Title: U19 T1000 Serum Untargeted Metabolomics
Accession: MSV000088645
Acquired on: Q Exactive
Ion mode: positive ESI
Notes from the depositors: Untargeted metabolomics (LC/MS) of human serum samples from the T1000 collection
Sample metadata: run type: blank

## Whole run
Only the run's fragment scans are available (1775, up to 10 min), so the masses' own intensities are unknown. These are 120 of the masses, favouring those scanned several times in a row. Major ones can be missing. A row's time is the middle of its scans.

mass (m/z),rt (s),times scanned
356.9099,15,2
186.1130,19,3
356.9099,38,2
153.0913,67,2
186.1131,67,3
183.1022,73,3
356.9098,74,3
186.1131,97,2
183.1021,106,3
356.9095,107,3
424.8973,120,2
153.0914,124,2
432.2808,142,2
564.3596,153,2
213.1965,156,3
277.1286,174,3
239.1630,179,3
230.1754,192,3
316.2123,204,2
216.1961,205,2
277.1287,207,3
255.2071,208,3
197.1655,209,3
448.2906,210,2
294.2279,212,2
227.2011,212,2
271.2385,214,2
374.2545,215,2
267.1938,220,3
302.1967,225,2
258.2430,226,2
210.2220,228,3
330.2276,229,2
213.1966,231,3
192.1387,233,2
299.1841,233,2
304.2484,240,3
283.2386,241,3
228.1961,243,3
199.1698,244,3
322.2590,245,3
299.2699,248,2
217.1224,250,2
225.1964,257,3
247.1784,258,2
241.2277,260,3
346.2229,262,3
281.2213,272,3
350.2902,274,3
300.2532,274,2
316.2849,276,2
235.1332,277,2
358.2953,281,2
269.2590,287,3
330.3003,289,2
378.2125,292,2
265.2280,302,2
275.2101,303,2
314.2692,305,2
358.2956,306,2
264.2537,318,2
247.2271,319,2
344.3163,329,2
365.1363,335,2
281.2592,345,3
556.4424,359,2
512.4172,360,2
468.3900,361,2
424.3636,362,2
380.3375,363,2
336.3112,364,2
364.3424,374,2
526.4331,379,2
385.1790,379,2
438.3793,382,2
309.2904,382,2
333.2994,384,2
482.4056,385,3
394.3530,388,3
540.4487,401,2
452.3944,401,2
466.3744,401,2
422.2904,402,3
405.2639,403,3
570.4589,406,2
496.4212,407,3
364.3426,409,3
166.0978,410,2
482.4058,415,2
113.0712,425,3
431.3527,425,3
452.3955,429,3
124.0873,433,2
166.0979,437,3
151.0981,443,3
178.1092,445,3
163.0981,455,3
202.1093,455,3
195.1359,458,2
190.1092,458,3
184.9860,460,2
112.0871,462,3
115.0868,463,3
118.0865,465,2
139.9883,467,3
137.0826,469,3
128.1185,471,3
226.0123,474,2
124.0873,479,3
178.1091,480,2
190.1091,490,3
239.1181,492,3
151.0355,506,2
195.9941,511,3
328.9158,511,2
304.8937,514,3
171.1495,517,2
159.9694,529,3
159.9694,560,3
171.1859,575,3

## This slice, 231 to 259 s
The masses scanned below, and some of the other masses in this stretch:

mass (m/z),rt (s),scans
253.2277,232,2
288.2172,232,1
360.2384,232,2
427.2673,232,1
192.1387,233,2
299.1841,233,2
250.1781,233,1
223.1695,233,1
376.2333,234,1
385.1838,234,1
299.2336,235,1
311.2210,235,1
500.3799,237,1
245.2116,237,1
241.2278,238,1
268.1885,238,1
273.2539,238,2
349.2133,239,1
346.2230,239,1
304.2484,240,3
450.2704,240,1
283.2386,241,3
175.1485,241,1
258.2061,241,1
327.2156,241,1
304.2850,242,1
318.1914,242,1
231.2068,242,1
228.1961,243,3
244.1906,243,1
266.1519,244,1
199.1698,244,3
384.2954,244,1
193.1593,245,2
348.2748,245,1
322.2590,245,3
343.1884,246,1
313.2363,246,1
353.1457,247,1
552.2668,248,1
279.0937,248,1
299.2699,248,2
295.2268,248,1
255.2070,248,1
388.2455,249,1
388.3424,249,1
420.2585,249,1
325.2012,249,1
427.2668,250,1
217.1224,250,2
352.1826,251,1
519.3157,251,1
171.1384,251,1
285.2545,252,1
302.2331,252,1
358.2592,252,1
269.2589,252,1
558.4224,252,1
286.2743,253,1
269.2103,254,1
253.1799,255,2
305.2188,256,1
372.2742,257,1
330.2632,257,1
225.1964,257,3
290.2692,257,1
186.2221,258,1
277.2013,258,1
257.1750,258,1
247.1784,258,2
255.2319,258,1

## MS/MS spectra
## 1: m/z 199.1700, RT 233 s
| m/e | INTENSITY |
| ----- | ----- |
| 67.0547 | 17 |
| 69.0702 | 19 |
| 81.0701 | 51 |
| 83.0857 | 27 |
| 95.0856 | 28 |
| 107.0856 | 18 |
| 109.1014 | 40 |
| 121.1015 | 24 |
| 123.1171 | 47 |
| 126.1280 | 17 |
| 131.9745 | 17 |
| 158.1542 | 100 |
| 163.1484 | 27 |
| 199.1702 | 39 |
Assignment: The ion is C12H23O2+. Possibly formed in the source.
Peaks:
- 67.0547 = C5H7+
- 69.0702 = C5H9+
- 81.0701 = C6H9+
- 83.0857 = C6H11+
- 95.0856 = C7H11+
- 107.0856 = C8H11+
- 109.1014 = C8H13+
- 121.1015 = C9H13+
- 123.1171 = C9H15+
- 163.1484 = C12H19+
- 199.1702 = precursor

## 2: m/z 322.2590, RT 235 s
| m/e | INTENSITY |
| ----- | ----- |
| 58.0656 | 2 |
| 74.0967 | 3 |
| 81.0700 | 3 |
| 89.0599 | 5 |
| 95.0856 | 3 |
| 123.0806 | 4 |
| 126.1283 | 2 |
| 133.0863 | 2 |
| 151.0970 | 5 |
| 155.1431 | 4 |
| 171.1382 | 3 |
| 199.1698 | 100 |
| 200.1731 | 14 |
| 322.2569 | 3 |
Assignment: The ion is C16H36NO5+. Much of the strong signal is not assigned to this ion.

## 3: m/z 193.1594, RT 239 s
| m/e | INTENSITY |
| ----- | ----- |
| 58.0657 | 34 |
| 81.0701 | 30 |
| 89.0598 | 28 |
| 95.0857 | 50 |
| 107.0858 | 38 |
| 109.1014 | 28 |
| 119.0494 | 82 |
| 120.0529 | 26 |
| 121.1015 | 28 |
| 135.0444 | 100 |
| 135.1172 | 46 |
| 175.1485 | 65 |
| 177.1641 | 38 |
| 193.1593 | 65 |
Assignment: The ion is C13H21O+. Possibly formed in the source.
Peaks:
- 81.0701 = C6H9+
- 95.0857 = C7H11+
- 107.0858 = C8H11+
- 109.1014 = C8H13+
- 121.1015 = C9H13+
- 135.1172 = C10H15+
- 175.1485 = C13H19+
- 193.1593 = precursor

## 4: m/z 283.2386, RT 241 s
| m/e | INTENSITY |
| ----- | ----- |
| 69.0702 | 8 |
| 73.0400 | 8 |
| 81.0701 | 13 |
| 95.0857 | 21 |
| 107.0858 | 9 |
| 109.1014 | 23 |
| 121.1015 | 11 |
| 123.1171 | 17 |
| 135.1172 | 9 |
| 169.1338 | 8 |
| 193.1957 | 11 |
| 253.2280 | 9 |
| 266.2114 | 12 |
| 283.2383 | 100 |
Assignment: Best ion formula, uncertain: C16H31N2O2+. This scan alone may not settle the call.
Peaks:
- 69.0702 = C5H9+
- 73.0400 = C2H5N2O+
- 81.0701 = C6H9+
- 95.0857 = C7H11+
- 107.0858 = C8H11+
- 109.1014 = C8H13+
- 121.1015 = C9H13+
- 123.1171 = C9H15+
- 135.1172 = C10H15+
- 169.1338 = C9H17N2O+
- 193.1957 = C14H25+
- 253.2280 = C15H29N2O+
- 266.2114 = C16H28NO2+
- 283.2383 = precursor

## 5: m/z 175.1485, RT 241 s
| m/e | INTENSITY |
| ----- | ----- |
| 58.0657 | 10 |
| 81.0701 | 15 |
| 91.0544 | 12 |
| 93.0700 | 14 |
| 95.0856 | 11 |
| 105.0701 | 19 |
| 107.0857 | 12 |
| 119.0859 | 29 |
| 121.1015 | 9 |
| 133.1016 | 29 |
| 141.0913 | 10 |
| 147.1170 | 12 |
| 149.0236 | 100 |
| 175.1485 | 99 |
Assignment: The ion is C13H19+. This scan alone may not settle the call.
Peaks:
- 81.0701 = C6H9+
- 91.0544 = C7H7+
- 93.0700 = C7H9+
- 95.0856 = C7H11+
- 105.0701 = C8H9+
- 107.0857 = C8H11+
- 119.0859 = C9H11+
- 121.1015 = C9H13+
- 133.1016 = C10H13+
- 147.1170 = C11H15+
- 175.1485 = precursor

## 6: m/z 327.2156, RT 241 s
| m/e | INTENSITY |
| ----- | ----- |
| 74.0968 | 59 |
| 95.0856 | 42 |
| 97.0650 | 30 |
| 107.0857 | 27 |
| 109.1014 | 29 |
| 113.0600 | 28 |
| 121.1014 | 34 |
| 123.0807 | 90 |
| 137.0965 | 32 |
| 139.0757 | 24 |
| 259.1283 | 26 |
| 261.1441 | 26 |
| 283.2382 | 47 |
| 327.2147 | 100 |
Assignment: Best ion formula, uncertain: C16H32NaO5+. This ion alone may not settle the call.
Peaks:
- 95.0856 = C7H11+
- 97.0650 = C6H9O+
- 107.0857 = C8H11+
- 109.1014 = C8H13+
- 113.0600 = C6H9O2+
- 121.1014 = C9H13+
- 137.0965 = C9H13O+
- 139.0757 = C8H11O2+
- 327.2147 = precursor

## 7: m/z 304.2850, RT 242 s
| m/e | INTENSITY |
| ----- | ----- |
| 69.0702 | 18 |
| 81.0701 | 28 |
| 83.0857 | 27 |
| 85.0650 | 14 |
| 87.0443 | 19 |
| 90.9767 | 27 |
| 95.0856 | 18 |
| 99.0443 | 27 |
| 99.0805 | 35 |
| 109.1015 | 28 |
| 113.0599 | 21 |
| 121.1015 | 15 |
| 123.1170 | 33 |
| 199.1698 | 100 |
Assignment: Best ion formula, uncertain: C17H38NO3+. This ion alone may not settle the call.
Peaks:
- 69.0702 = C5H9+
- 81.0701 = C6H9+
- 83.0857 = C6H11+
- 85.0650 = C5H9O+
- 87.0443 = C4H7O2+
- 95.0856 = C7H11+
- 99.0443 = C5H7O2+
- 99.0805 = C6H11O+
- 109.1015 = C8H13+
- 113.0599 = C6H9O2+
- 121.1015 = C9H13+
- 123.1170 = C9H15+

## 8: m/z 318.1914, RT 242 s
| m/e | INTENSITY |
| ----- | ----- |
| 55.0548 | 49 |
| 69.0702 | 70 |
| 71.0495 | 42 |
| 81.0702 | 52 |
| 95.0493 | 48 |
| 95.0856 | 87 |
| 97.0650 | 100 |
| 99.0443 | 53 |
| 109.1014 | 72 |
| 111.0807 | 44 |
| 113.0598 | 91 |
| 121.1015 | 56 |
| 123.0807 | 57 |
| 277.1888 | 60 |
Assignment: Best ion formula, uncertain: C15H28NO6+.
Peaks:
- 55.0548 = C4H7+
- 69.0702 = C5H9+
- 71.0495 = C4H7O+
- 81.0702 = C6H9+
- 95.0493 = C6H7O+
- 95.0856 = C7H11+
- 97.0650 = C6H9O+
- 99.0443 = C5H7O2+
- 109.1014 = C8H13+
- 111.0807 = C7H11O+
- 113.0598 = C6H9O2+
- 121.1015 = C9H13+

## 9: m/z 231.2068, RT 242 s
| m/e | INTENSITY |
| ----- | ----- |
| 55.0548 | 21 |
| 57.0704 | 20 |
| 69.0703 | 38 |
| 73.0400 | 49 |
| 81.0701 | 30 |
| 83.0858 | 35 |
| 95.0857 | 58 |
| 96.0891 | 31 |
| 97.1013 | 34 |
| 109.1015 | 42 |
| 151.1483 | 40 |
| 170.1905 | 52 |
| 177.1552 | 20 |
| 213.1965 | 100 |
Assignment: Likely formula C12H26N2O2 ([M+H]+, ion C12H27N2O2+).
Chance of each structure for C12H26N2O2 [M+H]+:
- 12% NC(=O)NCCCCCCCCCCCO (in silico)
- 88% other
Peaks:
- 55.0548 = C4H7+
- 57.0704 = C4H9+
- 69.0703 = C5H9+
- 73.0400 = C2H5N2O+
- 81.0701 = C6H9+
- 83.0858 = C6H11+
- 95.0857 = C7H11+
- 97.1013 = C7H13+
- 109.1015 = C8H13+
- 151.1483 = C11H19+
- 170.1905 = C11H24N+
- 213.1965 = C12H25N2O+

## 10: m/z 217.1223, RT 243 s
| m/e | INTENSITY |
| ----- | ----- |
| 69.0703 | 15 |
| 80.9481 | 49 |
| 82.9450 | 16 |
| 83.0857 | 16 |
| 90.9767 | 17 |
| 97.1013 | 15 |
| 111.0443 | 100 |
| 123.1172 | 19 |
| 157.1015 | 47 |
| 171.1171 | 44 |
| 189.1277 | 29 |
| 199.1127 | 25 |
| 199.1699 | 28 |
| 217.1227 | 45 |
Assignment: The ion is C14H17O2+.
Peaks:
- 69.0703 = C5H9+
- 83.0857 = C6H11+
- 97.1013 = C7H13+
- 111.0443 = C6H7O2+
- 157.1015 = C12H13+
- 171.1171 = C13H15+
- 189.1277 = C13H17O+
- 199.1127 = C14H15O+
- 217.1227 = precursor

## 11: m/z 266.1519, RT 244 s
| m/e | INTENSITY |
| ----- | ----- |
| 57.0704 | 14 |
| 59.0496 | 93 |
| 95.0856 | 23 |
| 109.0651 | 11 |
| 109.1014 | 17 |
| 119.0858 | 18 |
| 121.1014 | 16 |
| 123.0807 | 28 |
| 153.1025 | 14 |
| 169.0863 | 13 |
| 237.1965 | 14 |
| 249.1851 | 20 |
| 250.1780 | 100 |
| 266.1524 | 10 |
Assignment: The ion is C13H25KNO2+. This ion alone may not settle the call.
Peaks:
- 57.0704 = C4H9+
- 59.0496 = C3H7O+
- 95.0856 = C7H11+
- 109.0651 = C7H9O+
- 109.1014 = C8H13+
- 119.0858 = C9H11+
- 121.1014 = C9H13+
- 266.1524 = precursor

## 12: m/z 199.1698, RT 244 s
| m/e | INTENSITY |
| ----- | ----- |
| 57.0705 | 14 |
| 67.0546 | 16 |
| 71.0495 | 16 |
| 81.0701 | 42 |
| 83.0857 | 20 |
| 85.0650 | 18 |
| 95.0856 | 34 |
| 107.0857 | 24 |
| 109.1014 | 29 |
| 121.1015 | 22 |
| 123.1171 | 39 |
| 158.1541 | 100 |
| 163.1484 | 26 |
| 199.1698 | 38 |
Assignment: The ion is C12H23O2+.
Peaks:
- 57.0705 = C4H9+
- 67.0546 = C5H7+
- 71.0495 = C4H7O+
- 81.0701 = C6H9+
- 83.0857 = C6H11+
- 85.0650 = C5H9O+
- 95.0856 = C7H11+
- 107.0857 = C8H11+
- 109.1014 = C8H13+
- 121.1015 = C9H13+
- 123.1171 = C9H15+
- 163.1484 = C12H19+
- 199.1698 = precursor

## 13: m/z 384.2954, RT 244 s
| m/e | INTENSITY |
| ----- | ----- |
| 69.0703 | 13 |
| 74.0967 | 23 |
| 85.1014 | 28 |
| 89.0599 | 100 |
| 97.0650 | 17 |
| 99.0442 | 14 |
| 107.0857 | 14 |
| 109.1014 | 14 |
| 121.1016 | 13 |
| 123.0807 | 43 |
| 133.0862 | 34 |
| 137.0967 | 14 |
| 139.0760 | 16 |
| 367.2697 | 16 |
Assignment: The ion is C18H42NO7+. Likely class: Organooxygen compounds.
Peaks:
- 69.0703 = C5H9+
- 85.1014 = C6H13+
- 89.0599 = C4H9O2+
- 97.0650 = C6H9O+
- 99.0442 = C5H7O2+
- 107.0857 = C8H11+
- 109.1014 = C8H13+
- 121.1016 = C9H13+
- 133.0862 = C6H13O3+
- 137.0967 = C9H13O+
- 139.0760 = C8H11O2+
- 367.2697 = C18H39O7+

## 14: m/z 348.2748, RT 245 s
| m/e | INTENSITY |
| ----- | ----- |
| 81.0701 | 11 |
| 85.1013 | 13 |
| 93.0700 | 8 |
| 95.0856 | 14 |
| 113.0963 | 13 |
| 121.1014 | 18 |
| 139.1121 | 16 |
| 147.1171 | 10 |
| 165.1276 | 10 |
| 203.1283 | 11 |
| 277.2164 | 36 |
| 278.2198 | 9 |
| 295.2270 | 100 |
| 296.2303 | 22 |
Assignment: Tentatively the lipid FA 18:1;O3 (C18H34O5, [M+NH4]+).
Peaks:
- 81.0701 = C6H9+
- 85.1013 = C6H13+
- 93.0700 = C7H9+
- 95.0856 = C7H11+
- 113.0963 = C7H13O+
- 121.1014 = C9H13+
- 139.1121 = C9H15O+
- 147.1171 = C11H15+
- 165.1276 = C11H17O+
- 203.1283 = C10H19O4+
- 277.2164 = C18H29O2+
- 295.2270 = C18H31O3+

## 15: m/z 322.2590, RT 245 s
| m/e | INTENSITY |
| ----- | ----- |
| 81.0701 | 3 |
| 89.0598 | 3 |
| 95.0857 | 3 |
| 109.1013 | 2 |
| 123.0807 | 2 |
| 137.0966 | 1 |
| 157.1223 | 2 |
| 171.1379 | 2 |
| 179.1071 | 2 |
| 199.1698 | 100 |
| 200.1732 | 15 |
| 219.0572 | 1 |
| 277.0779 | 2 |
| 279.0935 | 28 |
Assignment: Likely formula C16H32O5 ([M+NH4]+, ion C16H36NO5+). Much of the strong signal is not assigned to this ion.

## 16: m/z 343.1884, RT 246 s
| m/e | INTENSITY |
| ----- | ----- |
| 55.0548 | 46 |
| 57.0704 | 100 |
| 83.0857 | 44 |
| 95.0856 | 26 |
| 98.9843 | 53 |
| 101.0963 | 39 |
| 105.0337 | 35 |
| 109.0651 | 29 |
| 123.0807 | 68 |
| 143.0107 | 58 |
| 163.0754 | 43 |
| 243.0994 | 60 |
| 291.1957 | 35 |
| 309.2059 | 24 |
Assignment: Elutes with scan 15, and the two masses fit one molecule, C16H32O5, as [M+NH4]+ there and [M+K]+ here. From this scan alone: [M+H]+ of C14H31O7P; a weak lead is bis(2-butoxyethyl) 2-hydroxyethyl phosphate, CCCCOCCOP(=O)(OCCO)OCCOCCCC or something close to it. Likely class: Organic phosphoric acids and derivatives.
Chance of each structure for C14H31O7P [M+H]+:
- 27% bis(2-butoxyethyl) 2-hydroxyethyl phosphate, CCCCOCCOP(=O)(OCCO)OCCOCCCC
- 5% CCCCOCCOCCOP(=O)(O)OCCOCCCC (in silico)
- 68% other
Peaks:
- 55.0548 = C4H7+
- 57.0704 = C4H9+
- 83.0857 = C6H11+
- 95.0856 = C7H11+
- 98.9843 = H4O4P+
- 101.0963 = C6H13O+
- 105.0337 = C7H5O+
- 109.0651 = C7H9O+
- 143.0107 = C2H8O5P+
- 163.0754 = C10H11O2+
- 243.0994 = C8H20O6P+

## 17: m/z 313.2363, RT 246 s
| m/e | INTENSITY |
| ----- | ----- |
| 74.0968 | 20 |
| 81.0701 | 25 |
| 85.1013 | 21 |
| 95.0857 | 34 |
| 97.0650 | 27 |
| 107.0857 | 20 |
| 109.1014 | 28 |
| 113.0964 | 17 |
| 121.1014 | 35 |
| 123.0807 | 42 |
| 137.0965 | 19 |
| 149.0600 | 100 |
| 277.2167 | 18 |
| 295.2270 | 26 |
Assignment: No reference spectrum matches. No confident formula. Losses from the precursor: H2O to 295.2270. By mass alone: 137.0965 C9H13O+, 121.1014 C9H13+, 113.0964 C7H13O+, 109.1014 C8H13+, 107.0857 C8H11+, 97.0650 C6H9O+, 95.0857 C7H11+, 85.1013 C6H13+, 81.0701 C6H9+, 74.0968 C4H12N+.

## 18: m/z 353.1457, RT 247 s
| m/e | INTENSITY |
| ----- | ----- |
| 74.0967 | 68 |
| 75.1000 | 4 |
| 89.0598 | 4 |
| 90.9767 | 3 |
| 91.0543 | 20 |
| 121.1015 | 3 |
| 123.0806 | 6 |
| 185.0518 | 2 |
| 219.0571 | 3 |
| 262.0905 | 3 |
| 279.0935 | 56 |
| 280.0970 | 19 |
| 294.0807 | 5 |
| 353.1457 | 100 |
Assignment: Best ion formula, uncertain: C25H22P+. This scan alone may not settle the call.

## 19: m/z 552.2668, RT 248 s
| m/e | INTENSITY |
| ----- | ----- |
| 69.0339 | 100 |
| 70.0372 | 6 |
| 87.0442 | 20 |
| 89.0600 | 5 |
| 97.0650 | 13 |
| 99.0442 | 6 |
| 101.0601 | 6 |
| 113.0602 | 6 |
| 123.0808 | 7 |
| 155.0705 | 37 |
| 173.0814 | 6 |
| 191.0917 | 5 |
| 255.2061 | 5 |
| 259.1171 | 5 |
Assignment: [M+NH4]+ of C24H38O13, probably CC(O)CC(=O)OC(C)CC(=O)OC(C)CC(=O)OC(C)CC(=O)OC(C)CC(=O)OC(C)CC(=O)O.
Chance of each structure for C24H38O13 [M+NH4]+:
- 75% CC(O)CC(=O)OC(C)CC(=O)OC(C)CC(=O)OC(C)CC(=O)OC(C)CC(=O)OC(C)CC(=O)O
- 25% other
Peaks:
- 69.0339 = C4H5O+
- 87.0442 = C4H7O2+
- 89.0600 = C4H9O2+
- 97.0650 = C6H9O+
- 99.0442 = C5H7O2+
- 101.0601 = C5H9O2+
- 113.0602 = C6H9O2+
- 155.0705 = C8H11O3+
- 173.0814 = C8H13O4+
- 191.0917 = C8H15O5+
- 259.1171 = C12H19O6+

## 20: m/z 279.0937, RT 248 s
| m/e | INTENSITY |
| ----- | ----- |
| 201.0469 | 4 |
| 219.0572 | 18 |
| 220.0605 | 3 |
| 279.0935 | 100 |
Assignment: Best ion formula, uncertain: C18H16OP+.

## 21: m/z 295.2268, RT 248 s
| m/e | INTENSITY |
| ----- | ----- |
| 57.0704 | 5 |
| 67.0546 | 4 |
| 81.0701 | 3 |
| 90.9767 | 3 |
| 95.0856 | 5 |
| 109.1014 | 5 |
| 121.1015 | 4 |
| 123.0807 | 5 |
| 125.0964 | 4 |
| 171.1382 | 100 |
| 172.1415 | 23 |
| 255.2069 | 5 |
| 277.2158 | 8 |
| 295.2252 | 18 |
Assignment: The ion is C18H31O3+.
Peaks:
- 57.0704 = C4H9+
- 95.0856 = C7H11+
- 109.1014 = C8H13+
- 125.0964 = C8H13O+
- 171.1382 = C10H19O2+
- 277.2158 = C18H29O2+
- 295.2252 = precursor

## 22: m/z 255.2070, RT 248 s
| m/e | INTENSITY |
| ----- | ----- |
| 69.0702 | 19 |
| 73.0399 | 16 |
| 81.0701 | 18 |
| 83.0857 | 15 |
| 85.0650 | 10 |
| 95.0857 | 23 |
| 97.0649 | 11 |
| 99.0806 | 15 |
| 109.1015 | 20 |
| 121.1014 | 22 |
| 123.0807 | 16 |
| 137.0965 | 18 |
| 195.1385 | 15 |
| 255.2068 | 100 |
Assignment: The ion is C14H27N2O2+.
Peaks:
- 69.0702 = C5H9+
- 73.0399 = C2H5N2O+
- 81.0701 = C6H9+
- 83.0857 = C6H11+
- 85.0650 = C5H9O+
- 95.0857 = C7H11+
- 97.0649 = C6H9O+
- 99.0806 = C6H11O+
- 109.1015 = C8H13+
- 121.1014 = C9H13+
- 137.0965 = C9H13O+
- 195.1385 = C12H19O2+
- 255.2068 = precursor

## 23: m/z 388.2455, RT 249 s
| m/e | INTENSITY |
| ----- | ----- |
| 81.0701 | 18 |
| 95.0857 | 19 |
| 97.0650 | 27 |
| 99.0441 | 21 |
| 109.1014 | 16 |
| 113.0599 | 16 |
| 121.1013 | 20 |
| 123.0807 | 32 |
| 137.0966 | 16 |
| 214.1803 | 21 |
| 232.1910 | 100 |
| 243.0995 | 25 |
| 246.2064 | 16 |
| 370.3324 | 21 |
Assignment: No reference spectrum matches. No confident formula. By mass alone: 137.0966 C9H13O+, 121.1013 C9H13+, 113.0599 C6H9O2+, 109.1014 C8H13+, 99.0441 C5H7O2+, 97.0650 C6H9O+, 95.0857 C7H11+, 81.0701 C6H9+.

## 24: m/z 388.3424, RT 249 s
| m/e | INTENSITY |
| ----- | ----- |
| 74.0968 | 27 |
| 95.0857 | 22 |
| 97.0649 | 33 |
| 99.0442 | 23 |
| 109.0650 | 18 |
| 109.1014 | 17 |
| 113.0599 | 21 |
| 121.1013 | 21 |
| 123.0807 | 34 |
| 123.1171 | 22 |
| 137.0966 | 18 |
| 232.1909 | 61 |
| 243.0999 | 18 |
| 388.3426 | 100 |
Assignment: Best ion formula, uncertain: C22H46NO4+. This scan alone may not settle the call.
Peaks:
- 74.0968 = C4H12N+
- 95.0857 = C7H11+
- 97.0649 = C6H9O+
- 99.0442 = C5H7O2+
- 109.0650 = C7H9O+
- 109.1014 = C8H13+
- 113.0599 = C6H9O2+
- 121.1013 = C9H13+
- 123.1171 = C9H15+
- 137.0966 = C9H13O+
- 232.1909 = C12H26NO3+
- 388.3426 = precursor

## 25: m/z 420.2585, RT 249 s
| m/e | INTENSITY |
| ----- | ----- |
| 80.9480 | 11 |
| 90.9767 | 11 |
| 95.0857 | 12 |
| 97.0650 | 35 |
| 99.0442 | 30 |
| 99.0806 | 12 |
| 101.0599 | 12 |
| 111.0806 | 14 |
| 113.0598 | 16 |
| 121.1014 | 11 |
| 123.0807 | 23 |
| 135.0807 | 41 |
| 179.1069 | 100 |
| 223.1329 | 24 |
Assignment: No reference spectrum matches. Candidate ion formulas, none certain: C18H39NNaO8+ 0.69; C20H38NO8+ 0.24. The first would be C18H39NO8 as [M+Na]+. Assuming C18H39NNaO8+: peaks explained: 223.1329 C13H19O3+, 179.1069 C11H15O2+, 135.0807 C9H11O+, 121.1014 C9H13+, 113.0598 C6H9O2+, 111.0806 C7H11O+, 101.0599 C5H9O2+, 99.0806 C6H11O+, 99.0442 C5H7O2+, 97.0650 C6H9O+, 95.0857 C7H11+.

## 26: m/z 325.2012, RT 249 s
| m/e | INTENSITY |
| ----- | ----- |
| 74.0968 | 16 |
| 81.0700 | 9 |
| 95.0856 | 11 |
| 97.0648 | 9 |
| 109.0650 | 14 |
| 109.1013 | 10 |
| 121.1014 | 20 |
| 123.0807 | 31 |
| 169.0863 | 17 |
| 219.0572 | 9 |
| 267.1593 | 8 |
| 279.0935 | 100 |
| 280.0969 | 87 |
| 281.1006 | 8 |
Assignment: Best ion formula, uncertain: C18H29O5+. Much of the strong signal is not assigned to this ion.

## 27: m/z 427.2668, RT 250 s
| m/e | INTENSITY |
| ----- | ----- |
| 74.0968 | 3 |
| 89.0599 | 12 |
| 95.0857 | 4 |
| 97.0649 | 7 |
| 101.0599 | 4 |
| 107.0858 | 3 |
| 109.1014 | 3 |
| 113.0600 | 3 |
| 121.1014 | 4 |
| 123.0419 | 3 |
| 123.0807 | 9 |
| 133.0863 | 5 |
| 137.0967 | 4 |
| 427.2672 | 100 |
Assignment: Likely formula C21H40O7 ([M+Na]+, ion C21H40NaO7+). This ion alone may not settle the call.
Peaks:
- 89.0599 = C4H9O2+
- 95.0857 = C7H11+
- 97.0649 = C6H9O+
- 101.0599 = C5H9O2+
- 107.0858 = C8H11+
- 109.1014 = C8H13+
- 113.0600 = C6H9O2+
- 121.1014 = C9H13+
- 123.0419 = C5H8NaO2+
- 133.0863 = C6H13O3+
- 137.0967 = C9H13O+
- 427.2672 = precursor

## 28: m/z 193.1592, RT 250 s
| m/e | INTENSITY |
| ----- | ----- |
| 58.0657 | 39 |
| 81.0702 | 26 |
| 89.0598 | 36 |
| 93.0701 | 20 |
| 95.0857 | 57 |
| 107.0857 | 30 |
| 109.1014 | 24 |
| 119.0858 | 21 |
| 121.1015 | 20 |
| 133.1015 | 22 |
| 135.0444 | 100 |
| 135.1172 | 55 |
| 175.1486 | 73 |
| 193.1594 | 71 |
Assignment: The ion is C13H21O+. Possibly formed in the source.
Peaks:
- 81.0702 = C6H9+
- 93.0701 = C7H9+
- 95.0857 = C7H11+
- 107.0857 = C8H11+
- 109.1014 = C8H13+
- 119.0858 = C9H11+
- 121.1015 = C9H13+
- 133.1015 = C10H13+
- 135.1172 = C10H15+
- 175.1486 = C13H19+
- 193.1594 = precursor

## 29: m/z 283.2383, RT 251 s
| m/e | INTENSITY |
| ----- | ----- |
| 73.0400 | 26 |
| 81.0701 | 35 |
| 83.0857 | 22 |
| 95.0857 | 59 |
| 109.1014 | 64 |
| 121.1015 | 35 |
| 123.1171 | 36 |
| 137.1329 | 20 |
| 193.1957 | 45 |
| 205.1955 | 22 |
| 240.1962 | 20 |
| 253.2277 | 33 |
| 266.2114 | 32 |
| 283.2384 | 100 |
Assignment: Likely formula C16H30N2O2 ([M+H]+, ion C16H31N2O2+).
Peaks:
- 73.0400 = C2H5N2O+
- 81.0701 = C6H9+
- 83.0857 = C6H11+
- 95.0857 = C7H11+
- 109.1014 = C8H13+
- 121.1015 = C9H13+
- 123.1171 = C9H15+
- 137.1329 = C10H17+
- 193.1957 = C14H25+
- 205.1955 = C15H25+
- 240.1962 = C14H26NO2+
- 253.2277 = C15H29N2O+
- 266.2114 = C16H28NO2+
- 283.2384 = precursor

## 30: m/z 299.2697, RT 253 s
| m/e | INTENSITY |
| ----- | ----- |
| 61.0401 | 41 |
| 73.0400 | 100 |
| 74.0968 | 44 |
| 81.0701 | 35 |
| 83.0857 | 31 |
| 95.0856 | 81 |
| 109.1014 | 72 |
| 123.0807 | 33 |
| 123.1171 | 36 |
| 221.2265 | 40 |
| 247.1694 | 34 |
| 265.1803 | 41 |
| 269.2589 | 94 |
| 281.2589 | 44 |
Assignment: Best ion formula, uncertain: C17H35N2O2+. The call may need more than this one scan.
Peaks:
- 73.0400 = C2H5N2O+
- 74.0968 = C4H12N+
- 81.0701 = C6H9+
- 83.0857 = C6H11+
- 95.0856 = C7H11+
- 109.1014 = C8H13+
- 123.1171 = C9H15+
- 221.2265 = C16H29+
- 269.2589 = C16H33N2O+
- 281.2589 = C17H33N2O+

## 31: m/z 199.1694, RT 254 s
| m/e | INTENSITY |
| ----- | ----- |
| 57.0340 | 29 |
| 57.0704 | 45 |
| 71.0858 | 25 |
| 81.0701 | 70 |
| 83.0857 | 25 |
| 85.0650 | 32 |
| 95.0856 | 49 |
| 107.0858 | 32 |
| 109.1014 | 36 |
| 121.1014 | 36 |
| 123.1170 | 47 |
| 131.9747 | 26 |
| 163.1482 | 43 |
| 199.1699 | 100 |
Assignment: The ion is C12H23O2+.
Peaks:
- 57.0340 = C3H5O+
- 57.0704 = C4H9+
- 71.0858 = C5H11+
- 81.0701 = C6H9+
- 83.0857 = C6H11+
- 85.0650 = C5H9O+
- 95.0856 = C7H11+
- 107.0858 = C8H11+
- 109.1014 = C8H13+
- 121.1014 = C9H13+
- 123.1170 = C9H15+
- 163.1482 = C12H19+
- 199.1699 = precursor

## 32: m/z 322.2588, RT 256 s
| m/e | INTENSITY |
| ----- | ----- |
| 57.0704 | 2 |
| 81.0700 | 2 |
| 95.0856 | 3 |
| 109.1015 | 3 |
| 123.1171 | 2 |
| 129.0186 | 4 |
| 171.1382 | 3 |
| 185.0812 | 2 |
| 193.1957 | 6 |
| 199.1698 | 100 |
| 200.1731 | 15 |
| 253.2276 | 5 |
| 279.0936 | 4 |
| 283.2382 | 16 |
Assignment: The ion is C16H36NO5+. This scan alone may not settle the call. Much of the strong signal is not assigned to this ion.

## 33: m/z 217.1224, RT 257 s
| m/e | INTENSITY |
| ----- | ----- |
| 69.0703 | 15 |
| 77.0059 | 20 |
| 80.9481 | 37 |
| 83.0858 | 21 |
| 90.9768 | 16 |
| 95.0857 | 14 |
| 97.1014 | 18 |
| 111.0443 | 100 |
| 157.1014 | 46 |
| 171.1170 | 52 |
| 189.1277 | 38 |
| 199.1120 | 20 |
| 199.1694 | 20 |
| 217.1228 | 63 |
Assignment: The ion is C14H17O2+.
Peaks:
- 69.0703 = C5H9+
- 83.0858 = C6H11+
- 95.0857 = C7H11+
- 97.1014 = C7H13+
- 111.0443 = C6H7O2+
- 157.1014 = C12H13+
- 171.1170 = C13H15+
- 189.1277 = C13H17O+
- 199.1120 = C14H15O+
- 217.1228 = precursor

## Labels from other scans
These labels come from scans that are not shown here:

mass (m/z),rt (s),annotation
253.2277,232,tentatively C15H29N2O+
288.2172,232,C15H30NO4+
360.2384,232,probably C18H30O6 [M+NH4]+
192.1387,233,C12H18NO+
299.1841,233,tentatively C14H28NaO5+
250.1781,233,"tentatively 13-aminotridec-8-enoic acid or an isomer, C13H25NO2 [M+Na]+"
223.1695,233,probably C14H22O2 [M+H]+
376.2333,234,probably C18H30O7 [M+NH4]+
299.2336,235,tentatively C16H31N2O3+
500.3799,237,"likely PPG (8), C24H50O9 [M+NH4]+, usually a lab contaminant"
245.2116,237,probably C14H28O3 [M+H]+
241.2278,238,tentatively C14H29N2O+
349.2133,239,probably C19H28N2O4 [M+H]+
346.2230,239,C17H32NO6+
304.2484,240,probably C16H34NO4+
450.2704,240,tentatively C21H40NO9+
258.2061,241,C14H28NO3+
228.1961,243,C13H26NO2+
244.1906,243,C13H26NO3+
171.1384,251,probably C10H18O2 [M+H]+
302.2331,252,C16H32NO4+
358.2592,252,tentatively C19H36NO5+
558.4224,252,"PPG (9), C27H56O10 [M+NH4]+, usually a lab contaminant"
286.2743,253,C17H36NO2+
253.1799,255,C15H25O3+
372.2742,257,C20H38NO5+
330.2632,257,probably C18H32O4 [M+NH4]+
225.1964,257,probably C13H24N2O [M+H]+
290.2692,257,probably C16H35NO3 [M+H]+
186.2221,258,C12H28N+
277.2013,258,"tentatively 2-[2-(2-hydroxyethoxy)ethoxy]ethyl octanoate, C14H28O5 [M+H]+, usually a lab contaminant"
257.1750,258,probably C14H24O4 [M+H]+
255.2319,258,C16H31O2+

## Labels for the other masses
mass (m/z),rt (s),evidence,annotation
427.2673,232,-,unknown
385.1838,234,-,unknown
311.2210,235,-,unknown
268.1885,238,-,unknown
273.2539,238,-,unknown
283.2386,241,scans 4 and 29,probably C16H30N2O2 [M+H]+
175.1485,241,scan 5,probably C13H19+
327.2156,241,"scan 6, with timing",probably [M+Na]+ of the molecule that gives 322.2590 (C16H32O5)
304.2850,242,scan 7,tentatively C17H38NO3+
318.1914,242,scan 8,tentatively C15H28NO6+
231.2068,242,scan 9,probably C12H26N2O2 [M+H]+
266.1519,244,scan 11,probably C13H25KNO2+
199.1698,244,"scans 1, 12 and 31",C12H23O2+
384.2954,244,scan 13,C18H42NO7+
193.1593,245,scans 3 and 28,C13H21O+
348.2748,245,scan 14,"tentatively FA 18:1;O3, C18H34O5 [M+NH4]+"
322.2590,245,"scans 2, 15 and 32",probably C16H32O5 [M+NH4]+ (the spectrum may be mixed)
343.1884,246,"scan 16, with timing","tentatively bis(2-butoxyethyl) 2-hydroxyethyl phosphate or an isomer, C14H31O7P [M+H]+, usually a lab contaminant, though it may just be [M+K]+ of the molecule that gives 322.2590 (C16H32O5)"
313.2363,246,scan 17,unknown
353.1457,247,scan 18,tentatively C25H22P+
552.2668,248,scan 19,"likely CC(O)CC(=O)OC(C)CC(=O)OC(C)CC(=O)OC(C)CC(=O)OC(C)CC(=O)OC(C)CC(=O)O, C24H38O13 [M+NH4]+, usually a lab contaminant"
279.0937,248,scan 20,tentatively C18H16OP+
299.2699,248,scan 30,tentatively C17H35N2O2+
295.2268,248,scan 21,C18H31O3+
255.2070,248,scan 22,C14H27N2O2+
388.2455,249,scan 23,unknown
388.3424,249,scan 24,tentatively C22H46NO4+
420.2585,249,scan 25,unknown
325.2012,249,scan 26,tentatively C18H29O5+ (the spectrum may be mixed)
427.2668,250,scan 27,probably C21H40O7 [M+Na]+
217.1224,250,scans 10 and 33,C14H17O2+
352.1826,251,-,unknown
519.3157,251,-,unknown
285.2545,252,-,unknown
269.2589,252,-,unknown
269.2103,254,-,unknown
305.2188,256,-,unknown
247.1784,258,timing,probably [M+Na]+ of the molecule that gives 225.1964 (C13H24N2O)

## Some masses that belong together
- At 245 s, 2 masses probably come from one molecule, C16H32O5: 322.2590 [M+NH4]+ and 327.2156 [M+Na]+.
- At 257 s, 2 masses probably come from one molecule, C13H24N2O: 225.1964 [M+H]+ and 247.1784 [M+Na]+.